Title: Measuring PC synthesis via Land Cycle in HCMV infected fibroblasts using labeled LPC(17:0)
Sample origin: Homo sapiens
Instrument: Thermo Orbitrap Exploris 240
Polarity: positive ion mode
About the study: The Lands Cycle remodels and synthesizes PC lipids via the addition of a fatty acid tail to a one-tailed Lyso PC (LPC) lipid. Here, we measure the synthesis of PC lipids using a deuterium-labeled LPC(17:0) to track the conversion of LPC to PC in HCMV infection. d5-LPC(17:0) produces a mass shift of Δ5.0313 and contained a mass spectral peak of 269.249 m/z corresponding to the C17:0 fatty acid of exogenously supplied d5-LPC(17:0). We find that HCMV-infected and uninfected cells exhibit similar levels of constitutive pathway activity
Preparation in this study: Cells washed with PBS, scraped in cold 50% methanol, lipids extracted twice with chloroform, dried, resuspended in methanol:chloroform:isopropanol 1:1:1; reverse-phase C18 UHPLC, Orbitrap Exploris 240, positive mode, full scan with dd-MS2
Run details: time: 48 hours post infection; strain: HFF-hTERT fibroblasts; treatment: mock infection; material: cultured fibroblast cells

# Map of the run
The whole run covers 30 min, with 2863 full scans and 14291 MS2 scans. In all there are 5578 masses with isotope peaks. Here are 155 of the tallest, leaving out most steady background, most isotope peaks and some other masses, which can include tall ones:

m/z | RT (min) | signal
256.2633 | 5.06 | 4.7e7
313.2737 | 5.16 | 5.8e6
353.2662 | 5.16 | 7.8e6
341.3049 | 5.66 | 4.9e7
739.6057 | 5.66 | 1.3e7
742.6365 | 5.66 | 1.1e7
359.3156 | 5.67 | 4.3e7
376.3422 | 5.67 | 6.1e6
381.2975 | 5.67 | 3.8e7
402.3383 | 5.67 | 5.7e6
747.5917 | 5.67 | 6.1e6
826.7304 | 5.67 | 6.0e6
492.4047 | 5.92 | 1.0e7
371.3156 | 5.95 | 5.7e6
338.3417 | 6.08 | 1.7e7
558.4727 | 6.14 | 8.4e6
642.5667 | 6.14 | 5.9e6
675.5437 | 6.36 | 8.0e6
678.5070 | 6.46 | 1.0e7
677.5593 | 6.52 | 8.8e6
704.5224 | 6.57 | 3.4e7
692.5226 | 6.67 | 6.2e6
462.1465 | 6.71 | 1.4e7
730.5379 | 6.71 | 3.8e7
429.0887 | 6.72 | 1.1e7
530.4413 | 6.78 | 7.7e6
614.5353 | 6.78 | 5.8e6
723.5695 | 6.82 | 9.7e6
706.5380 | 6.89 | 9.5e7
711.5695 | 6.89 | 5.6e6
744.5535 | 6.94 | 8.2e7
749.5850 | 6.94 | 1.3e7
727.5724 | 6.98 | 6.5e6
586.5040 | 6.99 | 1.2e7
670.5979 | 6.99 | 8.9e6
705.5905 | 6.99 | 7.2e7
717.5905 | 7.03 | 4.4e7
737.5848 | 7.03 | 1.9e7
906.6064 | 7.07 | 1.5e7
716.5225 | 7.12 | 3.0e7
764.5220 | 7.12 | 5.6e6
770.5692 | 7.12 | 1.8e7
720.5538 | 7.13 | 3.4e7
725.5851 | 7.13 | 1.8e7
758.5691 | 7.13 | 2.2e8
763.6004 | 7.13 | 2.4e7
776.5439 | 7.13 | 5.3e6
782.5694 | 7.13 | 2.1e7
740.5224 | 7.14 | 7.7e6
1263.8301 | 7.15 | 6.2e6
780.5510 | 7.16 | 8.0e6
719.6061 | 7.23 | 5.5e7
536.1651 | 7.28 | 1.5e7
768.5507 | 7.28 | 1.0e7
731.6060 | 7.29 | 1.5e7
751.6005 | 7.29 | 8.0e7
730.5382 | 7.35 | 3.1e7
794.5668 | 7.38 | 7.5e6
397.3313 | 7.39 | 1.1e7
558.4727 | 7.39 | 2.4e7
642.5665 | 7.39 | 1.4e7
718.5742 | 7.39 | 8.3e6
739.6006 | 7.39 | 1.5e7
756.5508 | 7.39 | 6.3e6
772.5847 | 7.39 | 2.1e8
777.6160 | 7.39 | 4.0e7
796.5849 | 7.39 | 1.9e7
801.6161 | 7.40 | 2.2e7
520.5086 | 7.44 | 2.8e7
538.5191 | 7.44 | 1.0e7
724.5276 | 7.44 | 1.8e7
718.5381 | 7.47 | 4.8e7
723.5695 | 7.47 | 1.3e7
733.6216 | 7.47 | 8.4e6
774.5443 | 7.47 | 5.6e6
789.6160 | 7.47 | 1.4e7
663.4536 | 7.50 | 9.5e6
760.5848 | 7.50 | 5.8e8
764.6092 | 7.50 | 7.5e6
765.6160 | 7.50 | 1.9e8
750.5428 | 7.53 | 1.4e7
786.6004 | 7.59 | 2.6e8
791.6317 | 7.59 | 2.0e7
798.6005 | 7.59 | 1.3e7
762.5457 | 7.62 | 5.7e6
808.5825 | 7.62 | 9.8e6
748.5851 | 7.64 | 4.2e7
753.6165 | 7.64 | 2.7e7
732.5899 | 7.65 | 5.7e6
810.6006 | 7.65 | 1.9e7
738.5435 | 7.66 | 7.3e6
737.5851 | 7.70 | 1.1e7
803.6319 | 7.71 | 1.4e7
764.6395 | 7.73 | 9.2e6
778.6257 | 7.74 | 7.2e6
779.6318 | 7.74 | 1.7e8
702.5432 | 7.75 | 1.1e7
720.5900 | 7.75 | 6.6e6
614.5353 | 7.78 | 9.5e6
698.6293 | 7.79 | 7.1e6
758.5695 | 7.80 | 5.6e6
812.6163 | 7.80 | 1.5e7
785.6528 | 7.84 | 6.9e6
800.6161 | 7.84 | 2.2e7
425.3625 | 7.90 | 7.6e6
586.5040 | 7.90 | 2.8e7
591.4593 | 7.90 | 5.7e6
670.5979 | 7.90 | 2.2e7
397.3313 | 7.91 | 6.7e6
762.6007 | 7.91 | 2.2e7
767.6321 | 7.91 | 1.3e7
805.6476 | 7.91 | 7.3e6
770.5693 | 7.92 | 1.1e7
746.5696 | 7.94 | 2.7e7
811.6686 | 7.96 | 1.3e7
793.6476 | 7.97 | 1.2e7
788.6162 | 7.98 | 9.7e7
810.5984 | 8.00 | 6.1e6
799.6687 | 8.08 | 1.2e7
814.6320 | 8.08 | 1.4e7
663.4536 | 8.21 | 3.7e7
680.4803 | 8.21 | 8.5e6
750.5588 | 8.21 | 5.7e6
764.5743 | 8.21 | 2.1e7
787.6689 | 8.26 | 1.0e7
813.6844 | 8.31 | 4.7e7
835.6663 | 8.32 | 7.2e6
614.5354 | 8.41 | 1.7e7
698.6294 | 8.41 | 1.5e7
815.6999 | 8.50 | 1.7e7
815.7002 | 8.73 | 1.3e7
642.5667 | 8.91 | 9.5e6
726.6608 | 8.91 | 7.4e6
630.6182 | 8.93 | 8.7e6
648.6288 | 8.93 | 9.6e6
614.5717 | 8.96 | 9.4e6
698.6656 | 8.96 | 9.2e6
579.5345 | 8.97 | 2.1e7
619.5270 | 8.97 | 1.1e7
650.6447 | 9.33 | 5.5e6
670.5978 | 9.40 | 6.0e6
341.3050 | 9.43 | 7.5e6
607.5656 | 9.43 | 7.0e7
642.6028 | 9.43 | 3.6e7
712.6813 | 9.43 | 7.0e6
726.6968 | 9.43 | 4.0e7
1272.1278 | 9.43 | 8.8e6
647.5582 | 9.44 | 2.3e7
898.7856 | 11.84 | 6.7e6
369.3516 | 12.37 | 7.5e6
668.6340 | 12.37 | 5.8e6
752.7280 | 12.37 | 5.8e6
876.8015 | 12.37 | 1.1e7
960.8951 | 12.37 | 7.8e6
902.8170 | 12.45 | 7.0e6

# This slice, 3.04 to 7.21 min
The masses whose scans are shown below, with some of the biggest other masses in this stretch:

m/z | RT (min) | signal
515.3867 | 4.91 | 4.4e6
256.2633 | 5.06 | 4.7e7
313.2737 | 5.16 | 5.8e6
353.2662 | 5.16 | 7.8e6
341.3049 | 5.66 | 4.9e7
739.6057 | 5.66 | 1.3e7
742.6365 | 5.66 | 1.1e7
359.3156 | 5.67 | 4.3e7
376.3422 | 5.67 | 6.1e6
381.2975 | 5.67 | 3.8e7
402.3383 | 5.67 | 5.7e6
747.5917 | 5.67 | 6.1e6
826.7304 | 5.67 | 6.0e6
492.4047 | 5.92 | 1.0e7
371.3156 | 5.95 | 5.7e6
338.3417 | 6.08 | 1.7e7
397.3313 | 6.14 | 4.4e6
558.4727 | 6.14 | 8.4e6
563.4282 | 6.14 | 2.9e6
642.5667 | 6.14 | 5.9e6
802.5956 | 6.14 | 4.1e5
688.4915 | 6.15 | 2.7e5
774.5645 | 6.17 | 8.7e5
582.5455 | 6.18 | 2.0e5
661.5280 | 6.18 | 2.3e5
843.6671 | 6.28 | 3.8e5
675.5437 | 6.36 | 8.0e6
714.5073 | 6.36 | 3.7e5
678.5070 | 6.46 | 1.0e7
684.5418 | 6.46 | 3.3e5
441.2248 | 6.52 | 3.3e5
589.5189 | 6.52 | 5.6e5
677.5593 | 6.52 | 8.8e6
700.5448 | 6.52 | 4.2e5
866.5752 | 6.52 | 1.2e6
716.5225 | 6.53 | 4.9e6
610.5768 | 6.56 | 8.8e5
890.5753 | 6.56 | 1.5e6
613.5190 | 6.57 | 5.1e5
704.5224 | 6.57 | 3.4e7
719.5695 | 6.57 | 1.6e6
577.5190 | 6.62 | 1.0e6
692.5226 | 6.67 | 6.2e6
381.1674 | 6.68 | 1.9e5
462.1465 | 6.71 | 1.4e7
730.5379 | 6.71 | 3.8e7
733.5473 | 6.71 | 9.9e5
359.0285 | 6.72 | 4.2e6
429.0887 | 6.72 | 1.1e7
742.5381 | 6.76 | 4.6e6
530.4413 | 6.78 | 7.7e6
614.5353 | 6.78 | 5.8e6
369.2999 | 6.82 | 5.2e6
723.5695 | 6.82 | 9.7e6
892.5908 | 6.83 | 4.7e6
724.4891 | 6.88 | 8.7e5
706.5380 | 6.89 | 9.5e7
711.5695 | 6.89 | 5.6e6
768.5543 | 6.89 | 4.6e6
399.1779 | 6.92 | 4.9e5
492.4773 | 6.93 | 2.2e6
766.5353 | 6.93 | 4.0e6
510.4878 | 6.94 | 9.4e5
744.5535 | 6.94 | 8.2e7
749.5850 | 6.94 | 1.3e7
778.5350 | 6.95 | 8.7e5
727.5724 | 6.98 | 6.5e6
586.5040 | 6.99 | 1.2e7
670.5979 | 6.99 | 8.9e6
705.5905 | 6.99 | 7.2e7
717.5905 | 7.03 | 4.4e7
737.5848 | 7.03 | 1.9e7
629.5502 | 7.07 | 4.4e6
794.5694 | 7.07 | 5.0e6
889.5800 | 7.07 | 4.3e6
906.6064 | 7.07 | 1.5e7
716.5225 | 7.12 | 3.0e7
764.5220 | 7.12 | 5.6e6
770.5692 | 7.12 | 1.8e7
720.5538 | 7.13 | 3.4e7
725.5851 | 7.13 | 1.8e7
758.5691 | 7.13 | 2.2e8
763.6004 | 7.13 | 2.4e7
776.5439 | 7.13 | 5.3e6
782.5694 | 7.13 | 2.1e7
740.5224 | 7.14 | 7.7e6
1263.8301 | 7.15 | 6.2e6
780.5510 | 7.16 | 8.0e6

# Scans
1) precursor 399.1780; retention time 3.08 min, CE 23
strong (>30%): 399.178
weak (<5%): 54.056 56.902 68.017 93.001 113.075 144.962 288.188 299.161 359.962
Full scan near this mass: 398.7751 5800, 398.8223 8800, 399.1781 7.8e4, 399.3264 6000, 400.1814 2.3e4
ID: Best ion formula, uncertain: C18H32KO7+. This ion alone may not settle the call.

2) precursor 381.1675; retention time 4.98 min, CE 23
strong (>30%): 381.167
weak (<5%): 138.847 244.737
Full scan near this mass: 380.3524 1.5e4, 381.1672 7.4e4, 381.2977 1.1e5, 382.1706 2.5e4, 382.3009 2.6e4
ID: Best ion formula, uncertain: C21H26NaO5+. This ion alone may not settle the call. The spectrum may be mixed.

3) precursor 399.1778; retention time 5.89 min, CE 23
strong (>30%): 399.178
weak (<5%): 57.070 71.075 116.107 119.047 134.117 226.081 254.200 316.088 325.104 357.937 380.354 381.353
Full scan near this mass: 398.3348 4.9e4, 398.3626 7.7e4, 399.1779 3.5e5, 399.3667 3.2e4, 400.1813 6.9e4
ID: No confident formula. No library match.

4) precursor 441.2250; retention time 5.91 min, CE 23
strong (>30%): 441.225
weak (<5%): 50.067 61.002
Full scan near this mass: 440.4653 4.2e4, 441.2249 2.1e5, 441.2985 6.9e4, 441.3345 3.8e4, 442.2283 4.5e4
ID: Best ion formula, uncertain: C24H34NaO6+. This scan alone may not settle the call.

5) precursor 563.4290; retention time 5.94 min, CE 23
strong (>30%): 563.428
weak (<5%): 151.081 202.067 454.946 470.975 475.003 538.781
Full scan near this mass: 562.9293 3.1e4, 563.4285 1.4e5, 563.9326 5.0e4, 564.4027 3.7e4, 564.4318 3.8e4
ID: Best ion formula, uncertain: C32H60NaO6+. This scan alone may not settle the call.

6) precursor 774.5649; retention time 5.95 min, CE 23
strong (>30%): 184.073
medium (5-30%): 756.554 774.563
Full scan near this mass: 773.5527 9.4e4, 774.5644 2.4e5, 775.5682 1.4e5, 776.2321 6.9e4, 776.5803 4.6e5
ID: Probably PC 34:2;O, C42H80NO9P, as [M+H]+. (p = 0.82).
Fragment ions:
184.073 C5H15NO4P+
756.554 C42H79NO8P+
774.563 C42H81NO9P+ (precursor)

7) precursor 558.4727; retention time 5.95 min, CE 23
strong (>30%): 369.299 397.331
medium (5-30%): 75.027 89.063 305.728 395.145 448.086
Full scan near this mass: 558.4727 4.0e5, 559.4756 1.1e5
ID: C32H64NO6+; most likely C32H60O6 as [M+NH4]+. No structure assigned. (p = 0.93). Class: Glycerolipids. This scan alone may not settle the call.
Fragment ions:
369.299 C22H41O4+
397.331 C24H45O4+

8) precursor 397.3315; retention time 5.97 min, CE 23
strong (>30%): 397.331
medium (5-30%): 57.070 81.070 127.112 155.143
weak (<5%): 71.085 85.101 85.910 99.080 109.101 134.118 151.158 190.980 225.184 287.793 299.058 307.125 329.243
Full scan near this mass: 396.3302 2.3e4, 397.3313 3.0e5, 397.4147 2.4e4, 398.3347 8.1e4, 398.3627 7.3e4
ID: Appears at about the same time as scan 7, whose fragments include this mass, so it may be a piece formed before the scan. Going by this scan only: Ion formula C24H45O4+; adduct and structure open. (p = 0.99).
Structure candidates for C24H46O5 [M+H-H2O]+, most likely first:
[2-(hydroxymethyl)-2-(octanoyloxymethyl)butyl] decanoate, CCCCCCCCCC(=O)OCC(CC)(CO)COC(=O)CCCCCCC 0.18
other 0.82
Fragment ions:
57.070 C4H9+
71.085 C5H11+
81.070 C6H9+
85.101 C6H13+
99.080 C6H11O+
109.101 C8H13+
127.112 C8H15O+
155.143 C10H19O+
225.184 C14H25O2+
397.331 C24H45O4+ (precursor)

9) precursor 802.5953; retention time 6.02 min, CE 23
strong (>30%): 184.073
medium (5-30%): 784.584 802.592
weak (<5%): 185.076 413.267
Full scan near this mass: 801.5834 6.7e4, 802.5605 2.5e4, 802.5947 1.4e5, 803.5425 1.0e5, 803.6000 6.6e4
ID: [M+H]+ of PC 36:2;O, C44H84NO9P. (p = 0.91).
Fragment ions:
184.073 C5H15NO4P+
784.584 C44H83NO8P+
802.592 C44H85NO9P+ (precursor)

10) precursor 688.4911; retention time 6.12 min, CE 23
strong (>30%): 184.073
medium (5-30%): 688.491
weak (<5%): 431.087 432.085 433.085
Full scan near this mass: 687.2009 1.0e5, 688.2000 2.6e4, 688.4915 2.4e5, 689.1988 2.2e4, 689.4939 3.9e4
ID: Ion formula C37H71NO8P+; adduct and structure open. (p = 0.98). Class: Glycerophospholipids.
Fragment ions:
184.073 C5H15NO4P+
688.491 C37H71NO8P+ (precursor)

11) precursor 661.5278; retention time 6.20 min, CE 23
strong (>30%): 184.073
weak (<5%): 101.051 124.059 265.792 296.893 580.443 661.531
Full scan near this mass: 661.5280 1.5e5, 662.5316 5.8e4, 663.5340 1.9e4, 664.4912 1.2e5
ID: sphingomyelin; SM 31:1;O2; C36H73N2O6P; [M+H]+. Only the total of carbons and double bonds is known.
Fragment ions:
184.073 C5H15NO4P+
661.531 C36H74N2O6P+ (precursor)

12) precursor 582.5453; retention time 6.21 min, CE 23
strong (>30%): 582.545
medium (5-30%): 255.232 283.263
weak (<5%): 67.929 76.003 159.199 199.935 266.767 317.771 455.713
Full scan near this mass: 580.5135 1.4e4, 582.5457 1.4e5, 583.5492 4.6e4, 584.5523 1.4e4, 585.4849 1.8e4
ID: Best ion formula, uncertain: C36H72NO4+. (p = 0.84).
Fragment ions:
255.232 C16H31O2+
283.263 C18H35O2+
582.545 C36H72NO4+ (precursor)

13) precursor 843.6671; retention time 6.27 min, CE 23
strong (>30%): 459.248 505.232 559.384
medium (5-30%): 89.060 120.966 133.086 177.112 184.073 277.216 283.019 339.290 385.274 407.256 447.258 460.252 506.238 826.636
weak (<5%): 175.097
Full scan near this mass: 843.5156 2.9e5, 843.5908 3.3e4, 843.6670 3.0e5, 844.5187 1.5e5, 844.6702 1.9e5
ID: No confident formula. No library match. The spectrum may be mixed.

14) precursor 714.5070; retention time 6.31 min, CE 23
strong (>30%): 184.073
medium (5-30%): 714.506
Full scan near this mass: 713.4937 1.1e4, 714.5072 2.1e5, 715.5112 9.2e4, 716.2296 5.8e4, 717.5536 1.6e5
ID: Best ion formula, uncertain: C39H73NO8P+. (p = 0.82). Class: Glycerophospholipids.
Fragment ions:
184.073 C5H15NO4P+
714.506 C39H73NO8P+ (precursor)

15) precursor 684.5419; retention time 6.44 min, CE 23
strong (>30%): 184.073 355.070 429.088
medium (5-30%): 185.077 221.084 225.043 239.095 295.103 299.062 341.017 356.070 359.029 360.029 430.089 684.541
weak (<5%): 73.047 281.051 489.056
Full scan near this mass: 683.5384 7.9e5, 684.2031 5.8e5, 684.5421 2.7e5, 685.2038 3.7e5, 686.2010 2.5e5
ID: Likely siloxane background ion. (p = 0.95) The spectrum may be mixed.

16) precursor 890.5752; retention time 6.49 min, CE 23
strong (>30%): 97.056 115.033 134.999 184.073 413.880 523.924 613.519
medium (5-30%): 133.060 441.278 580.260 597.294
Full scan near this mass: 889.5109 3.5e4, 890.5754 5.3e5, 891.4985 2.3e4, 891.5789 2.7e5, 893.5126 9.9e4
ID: Ion formula C46H85NO13P+; adduct and structure open. This ion alone may not settle the call. (p = 0.91).
Fragment ions:
184.073 C5H15NO4P+
441.278 C31H37O2+
613.519 C40H69O4+

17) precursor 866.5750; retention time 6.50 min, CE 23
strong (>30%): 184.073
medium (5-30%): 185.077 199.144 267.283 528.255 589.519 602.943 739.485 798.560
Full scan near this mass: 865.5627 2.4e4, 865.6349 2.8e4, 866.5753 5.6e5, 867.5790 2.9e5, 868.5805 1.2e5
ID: Ion formula C44H85NO13P+; adduct and structure open. (p = 0.90). Class: Glycerophospholipids. This ion alone may not settle the call.
Fragment ions:
184.073 C5H15NO4P+
589.519 C38H69O4+

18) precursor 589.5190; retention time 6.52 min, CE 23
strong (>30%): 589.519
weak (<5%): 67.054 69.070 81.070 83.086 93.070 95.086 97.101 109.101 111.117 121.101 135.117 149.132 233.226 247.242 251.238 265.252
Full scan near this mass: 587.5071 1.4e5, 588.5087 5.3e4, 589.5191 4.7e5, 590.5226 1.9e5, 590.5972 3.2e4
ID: Appears at about the same time as scan 17, which has this ion among its fragments, so it may be a piece formed before the scan. Without that clue: C38H69O4+; most likely C38H70O5 as [M+H-H2O]+. No structure assigned. (p = 0.97). Class: Glycerolipids.
Fragment ions:
67.054 C5H7+
69.070 C5H9+
81.070 C6H9+
83.086 C6H11+
93.070 C7H9+
95.086 C7H11+
97.101 C7H13+
109.101 C8H13+
111.117 C8H15+
121.101 C9H13+
135.117 C10H15+
149.132 C11H17+
233.226 C17H29+
247.242 C18H31+
251.238 C17H31O+
265.252 C18H33O+
589.519 C38H69O4+ (precursor)

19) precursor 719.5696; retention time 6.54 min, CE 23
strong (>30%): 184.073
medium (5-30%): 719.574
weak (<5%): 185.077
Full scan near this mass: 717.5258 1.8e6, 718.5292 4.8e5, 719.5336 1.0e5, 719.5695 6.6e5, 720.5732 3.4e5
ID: C39H80N2O7P+; most likely C39H79N2O7P as [M+H]+. No structure assigned. (p = 0.91).
Fragment ions:
184.073 C5H15NO4P+
719.574 C39H80N2O7P+ (precursor)

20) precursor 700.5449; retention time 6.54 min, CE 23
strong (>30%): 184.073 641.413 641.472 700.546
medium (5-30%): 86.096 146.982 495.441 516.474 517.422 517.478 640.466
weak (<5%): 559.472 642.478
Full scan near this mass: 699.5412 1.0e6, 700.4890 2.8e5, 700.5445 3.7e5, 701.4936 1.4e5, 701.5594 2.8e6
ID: Ion formula C37H77N2NaO6P+; adduct and structure open. What was isolated is the M+1 isotope of that ion.

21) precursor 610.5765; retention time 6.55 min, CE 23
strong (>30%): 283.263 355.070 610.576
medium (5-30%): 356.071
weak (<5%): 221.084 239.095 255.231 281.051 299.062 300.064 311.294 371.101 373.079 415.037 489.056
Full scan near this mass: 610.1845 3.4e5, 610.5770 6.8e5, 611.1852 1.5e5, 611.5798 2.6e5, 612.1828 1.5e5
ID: Likely siloxane background ion. This scan alone may not settle the call. (p = 0.93)

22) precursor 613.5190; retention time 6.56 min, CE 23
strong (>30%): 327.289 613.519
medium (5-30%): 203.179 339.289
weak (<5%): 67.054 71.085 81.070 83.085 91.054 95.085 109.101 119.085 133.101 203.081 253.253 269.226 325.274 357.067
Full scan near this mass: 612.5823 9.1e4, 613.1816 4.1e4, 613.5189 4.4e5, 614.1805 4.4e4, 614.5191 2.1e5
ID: Elutes with scan 16, whose fragments include this mass, so it may be a piece formed before the scan. From this scan alone: Best ion formula, uncertain: C40H69O4+.
Fragment ions:
67.054 C5H7+
71.085 C5H11+
81.070 C6H9+
83.085 C6H11+
91.054 C7H7+
95.085 C7H11+
109.101 C8H13+
119.085 C9H11+
133.101 C10H13+
203.179 C15H23+
253.253 C17H33O+
269.226 C20H29+
325.274 C20H37O3+
327.289 C20H39O3+
339.289 C21H39O3+
613.519 C40H69O4+ (precursor)

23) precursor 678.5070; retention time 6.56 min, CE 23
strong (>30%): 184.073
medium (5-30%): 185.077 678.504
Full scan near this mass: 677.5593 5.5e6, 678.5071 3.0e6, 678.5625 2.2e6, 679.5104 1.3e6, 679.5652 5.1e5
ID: [M+H]+ of PC 28:0, C36H72NO8P. (p = 1.00).
Fragment ions:
184.073 C5H15NO4P+
678.504 C36H73NO8P+ (precursor)

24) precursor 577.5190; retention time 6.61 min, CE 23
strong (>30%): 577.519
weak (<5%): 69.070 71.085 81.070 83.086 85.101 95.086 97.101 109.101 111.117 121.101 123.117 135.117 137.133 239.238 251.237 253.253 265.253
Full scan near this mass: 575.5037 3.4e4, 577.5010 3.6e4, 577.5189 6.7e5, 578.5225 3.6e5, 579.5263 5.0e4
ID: C37H69O4+; most likely C37H70O5 as [M+H-H2O]+. No structure assigned. (p = 0.94). Class: Glycerolipids.
Fragment ions:
69.070 C5H9+
71.085 C5H11+
81.070 C6H9+
83.086 C6H11+
85.101 C6H13+
95.086 C7H11+
97.101 C7H13+
109.101 C8H13+
111.117 C8H15+
121.101 C9H13+
123.117 C9H15+
135.117 C10H15+
137.133 C10H17+
239.238 C16H31O+
251.237 C17H31O+
253.253 C17H33O+
265.253 C18H33O+
577.519 C37H69O4+ (precursor)

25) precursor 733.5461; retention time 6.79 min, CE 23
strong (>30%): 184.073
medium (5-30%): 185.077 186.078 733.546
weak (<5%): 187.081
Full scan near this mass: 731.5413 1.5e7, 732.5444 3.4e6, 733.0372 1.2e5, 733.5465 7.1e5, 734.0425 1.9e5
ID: Best ion formula, uncertain: C39H78N2O8P+. This ion alone may not settle the call. (p = 0.74).
Fragment ions:
184.073 C5H15NO4P+
733.546 C39H78N2O8P+ (precursor)

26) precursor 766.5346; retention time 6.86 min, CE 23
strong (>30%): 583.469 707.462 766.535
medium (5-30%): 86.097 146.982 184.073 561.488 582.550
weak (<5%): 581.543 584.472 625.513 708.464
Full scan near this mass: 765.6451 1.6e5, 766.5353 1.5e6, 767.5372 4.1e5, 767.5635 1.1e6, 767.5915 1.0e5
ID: Ion formula C41H78NNaO8P+; adduct and structure open. (p = 0.98). Class: Glycerophospholipids.
Fragment ions:
86.097 C5H12N+
146.982 C2H5NaO4P+
561.488 C36H65O4+
707.462 C38H69NaO8P+
766.535 C41H78NNaO8P+ (precursor)

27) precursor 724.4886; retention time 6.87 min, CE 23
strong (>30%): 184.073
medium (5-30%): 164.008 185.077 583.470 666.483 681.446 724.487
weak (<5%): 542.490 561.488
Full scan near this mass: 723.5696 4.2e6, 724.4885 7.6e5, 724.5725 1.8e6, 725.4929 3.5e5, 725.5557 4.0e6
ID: Ion formula C38H72NNaO8P+; adduct and structure open. (p = 0.96). Class: Glycerophospholipids.
Fragment ions:
164.008 C2H8NNaO4P+
666.483 C36H70NNaO6P+
681.446 C36H67NaO8P+
724.487 C38H72NNaO8P+ (precursor)

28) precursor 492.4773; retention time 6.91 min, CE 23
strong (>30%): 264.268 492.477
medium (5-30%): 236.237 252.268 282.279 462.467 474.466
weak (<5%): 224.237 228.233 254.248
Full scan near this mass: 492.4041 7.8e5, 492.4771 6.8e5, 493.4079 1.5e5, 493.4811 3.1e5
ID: Ion formula C32H62NO2+; adduct and structure open. (p = 1.00). Class: Sphingolipids.
Fragment ions:
236.237 C16H30N+
252.268 C17H34N+
264.268 C18H34N+
282.279 C18H36NO+
462.467 C31H60NO+
474.466 C32H60NO+
492.477 C32H62NO2+ (precursor)

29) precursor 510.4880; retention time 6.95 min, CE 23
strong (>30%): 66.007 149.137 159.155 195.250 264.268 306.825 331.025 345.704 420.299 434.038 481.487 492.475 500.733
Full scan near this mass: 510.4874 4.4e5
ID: A weak lead: Cer 32:1;O2, C32H63NO3, [M+H]+. Much of the strong signal is not assigned to this ion.

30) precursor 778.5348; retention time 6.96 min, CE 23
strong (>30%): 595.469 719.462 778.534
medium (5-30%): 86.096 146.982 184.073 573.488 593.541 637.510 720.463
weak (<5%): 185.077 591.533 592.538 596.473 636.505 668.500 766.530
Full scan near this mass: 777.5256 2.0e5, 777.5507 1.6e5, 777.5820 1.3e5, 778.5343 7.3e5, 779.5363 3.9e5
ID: Ion formula C42H78NNaO8P+; adduct and structure open. (p = 0.95). Class: Glycerophospholipids. This ion alone may not settle the call.
Fragment ions:
86.096 C5H12N+
146.982 C2H5NaO4P+
573.488 C37H65O4+
719.462 C39H69NaO8P+
778.534 C42H78NNaO8P+ (precursor)

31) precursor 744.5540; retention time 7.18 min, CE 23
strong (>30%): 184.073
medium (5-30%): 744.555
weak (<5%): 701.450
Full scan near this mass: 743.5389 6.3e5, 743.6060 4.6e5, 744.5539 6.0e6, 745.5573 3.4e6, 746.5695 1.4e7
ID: C41H79NO8P+; most likely C41H78NO8P as [M+H]+. No structure assigned. (p = 0.86). Class: Glycerophospholipids.
Fragment ions:
184.073 C5H15NO4P+
744.555 C41H79NO8P+ (precursor)

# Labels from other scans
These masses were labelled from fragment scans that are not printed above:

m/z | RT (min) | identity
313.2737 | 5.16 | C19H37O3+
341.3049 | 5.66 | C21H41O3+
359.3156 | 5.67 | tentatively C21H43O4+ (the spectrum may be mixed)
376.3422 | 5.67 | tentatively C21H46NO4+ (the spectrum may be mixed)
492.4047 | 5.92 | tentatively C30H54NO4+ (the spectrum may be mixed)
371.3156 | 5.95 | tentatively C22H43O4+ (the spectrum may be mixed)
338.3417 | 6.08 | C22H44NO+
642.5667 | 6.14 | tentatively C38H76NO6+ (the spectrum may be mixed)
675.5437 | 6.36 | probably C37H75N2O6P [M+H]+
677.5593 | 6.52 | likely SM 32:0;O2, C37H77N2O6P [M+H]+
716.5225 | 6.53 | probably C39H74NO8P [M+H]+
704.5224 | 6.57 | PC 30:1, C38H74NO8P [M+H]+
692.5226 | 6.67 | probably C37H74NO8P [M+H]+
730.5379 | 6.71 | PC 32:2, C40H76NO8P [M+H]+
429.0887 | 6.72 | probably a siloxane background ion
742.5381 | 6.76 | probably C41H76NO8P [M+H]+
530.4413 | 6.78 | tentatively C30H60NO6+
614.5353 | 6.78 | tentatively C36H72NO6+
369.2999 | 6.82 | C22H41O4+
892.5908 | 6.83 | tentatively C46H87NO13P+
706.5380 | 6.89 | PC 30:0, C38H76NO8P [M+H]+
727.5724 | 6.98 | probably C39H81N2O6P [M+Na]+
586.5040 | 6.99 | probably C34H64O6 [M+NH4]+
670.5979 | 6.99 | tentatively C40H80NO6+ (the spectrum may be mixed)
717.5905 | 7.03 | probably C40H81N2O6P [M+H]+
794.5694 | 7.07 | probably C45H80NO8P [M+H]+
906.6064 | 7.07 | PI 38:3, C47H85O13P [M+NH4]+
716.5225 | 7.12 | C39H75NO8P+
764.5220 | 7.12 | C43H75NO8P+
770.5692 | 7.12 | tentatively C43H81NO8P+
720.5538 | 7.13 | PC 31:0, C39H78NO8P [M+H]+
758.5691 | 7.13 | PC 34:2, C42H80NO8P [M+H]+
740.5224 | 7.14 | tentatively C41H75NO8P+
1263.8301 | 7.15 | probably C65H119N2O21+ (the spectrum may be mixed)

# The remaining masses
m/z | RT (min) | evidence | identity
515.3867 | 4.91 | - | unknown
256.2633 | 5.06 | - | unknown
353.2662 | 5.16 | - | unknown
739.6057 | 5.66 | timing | probably [2M+Na]+ of the molecule that gives 359.3156 (tentatively C21H42O4)
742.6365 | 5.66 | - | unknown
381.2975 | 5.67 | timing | probably [M+Na]+ of the molecule that gives 359.3156 (tentatively C21H42O4)
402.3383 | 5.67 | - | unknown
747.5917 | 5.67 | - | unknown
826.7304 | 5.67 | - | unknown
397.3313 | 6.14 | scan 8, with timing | C24H45O4+, probably an in-source fragment of the molecule that gives 558.4727 (C32H60O6)
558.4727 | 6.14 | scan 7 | probably C32H60O6 [M+NH4]+
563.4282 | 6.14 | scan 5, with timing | probably [M+Na]+ of the molecule that gives 558.4727 (C32H60O6)
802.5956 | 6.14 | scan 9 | PC 36:2;O, C44H84NO9P [M+H]+
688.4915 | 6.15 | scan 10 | C37H71NO8P+
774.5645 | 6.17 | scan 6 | likely PC 34:2;O, C42H80NO9P [M+H]+
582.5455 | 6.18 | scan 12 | tentatively C36H72NO4+
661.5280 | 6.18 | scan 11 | SM 31:1;O2, C36H73N2O6P [M+H]+
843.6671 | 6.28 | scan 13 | unknown
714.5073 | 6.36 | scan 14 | tentatively C39H73NO8P+
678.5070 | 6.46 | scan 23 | PC 28:0, C36H72NO8P [M+H]+
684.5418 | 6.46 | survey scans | probably an isotope peak of 683.5384
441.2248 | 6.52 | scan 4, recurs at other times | tentatively C24H34NaO6+ (perhaps background, or a peak's tail)
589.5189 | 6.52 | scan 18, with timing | C38H69O4+, probably an in-source fragment of the molecule that gives 866.5752 (C44H85NO13P+)
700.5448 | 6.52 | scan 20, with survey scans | probably an isotope peak of 699.5413
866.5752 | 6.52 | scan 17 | probably C44H85NO13P+
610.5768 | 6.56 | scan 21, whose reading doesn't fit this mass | unknown
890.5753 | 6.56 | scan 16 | probably C46H85NO13P+
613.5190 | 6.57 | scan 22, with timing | C40H69O4+, probably an in-source fragment of the molecule that gives 890.5753 (C46H85NO13P+)
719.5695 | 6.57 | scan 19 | probably C39H79N2O7P [M+H]+
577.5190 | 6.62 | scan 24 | probably C37H70O5 [M+H-H2O]+
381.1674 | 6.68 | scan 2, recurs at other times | tentatively C21H26NaO5+ (the spectrum may be mixed) (perhaps background, or a peak's tail)
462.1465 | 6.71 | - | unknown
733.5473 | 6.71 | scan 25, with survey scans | probably an isotope peak of 730.5379, and not the ion that its scan alone suggests
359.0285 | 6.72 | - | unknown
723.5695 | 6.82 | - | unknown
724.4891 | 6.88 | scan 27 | C38H72NNaO8P+
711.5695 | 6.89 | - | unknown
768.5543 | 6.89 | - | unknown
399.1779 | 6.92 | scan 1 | tentatively C18H32KO7+
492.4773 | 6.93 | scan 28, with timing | probably [M+H-H2O]+ of the molecule that gives 510.4878 (tentatively Cer 32:1;O2)
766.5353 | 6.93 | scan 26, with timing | probably [M+Na]+ of the molecule that gives 744.5535 (C41H78NO8P)
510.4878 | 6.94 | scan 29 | tentatively Cer 32:1;O2, C32H63NO3 [M+H]+ (the spectrum may be mixed)
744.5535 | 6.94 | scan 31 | probably C41H78NO8P [M+H]+
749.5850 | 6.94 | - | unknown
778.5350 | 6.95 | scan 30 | probably C42H78NNaO8P+
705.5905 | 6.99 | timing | probably [M+H]+ of the molecule that gives 727.5724 (C39H81N2O6P)
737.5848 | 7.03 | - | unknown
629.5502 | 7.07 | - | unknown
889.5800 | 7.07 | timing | probably [M+H]+ of the molecule that gives 906.6064 (PI 38:3)
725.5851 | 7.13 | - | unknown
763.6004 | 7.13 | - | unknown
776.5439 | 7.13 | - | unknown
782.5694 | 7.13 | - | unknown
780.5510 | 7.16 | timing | probably [M+Na]+ of the molecule that gives 758.5691 (PC 34:2)

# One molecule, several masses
- At 5.67 min, 3 masses probably come from one molecule, C21H42O4: 359.3156 [M+H]+, 381.2975 [M+Na]+ and 739.6057 [2M+Na]+.
- At 6.14 min, 3 masses probably come from one molecule, C32H60O6: 558.4727 [M+NH4]+, 563.4282 [M+Na]+ and 397.3313 fragment.
- At 6.94 min, 2 masses probably come from one molecule, tentatively Cer 32:1;O2 (C32H63NO3): 510.4878 [M+H]+ and 492.4773 [M+H-H2O]+.
- At 6.94 min, 2 masses probably come from one molecule, C41H78NO8P: 744.5535 [M+H]+ and 766.5353 [M+Na]+.
- At 6.98 min, 2 masses probably come from one molecule, C39H81N2O6P: 727.5724 [M+Na]+ and 705.5905 [M+H]+.
- At 7.07 min, 2 masses probably come from one molecule, PI 38:3 (C47H85O13P): 906.6064 [M+NH4]+ and 889.5800 [M+H]+.
- At 7.13 min, 2 masses probably come from one molecule, PC 34:2 (C42H80NO8P): 758.5691 [M+H]+ and 780.5510 [M+Na]+.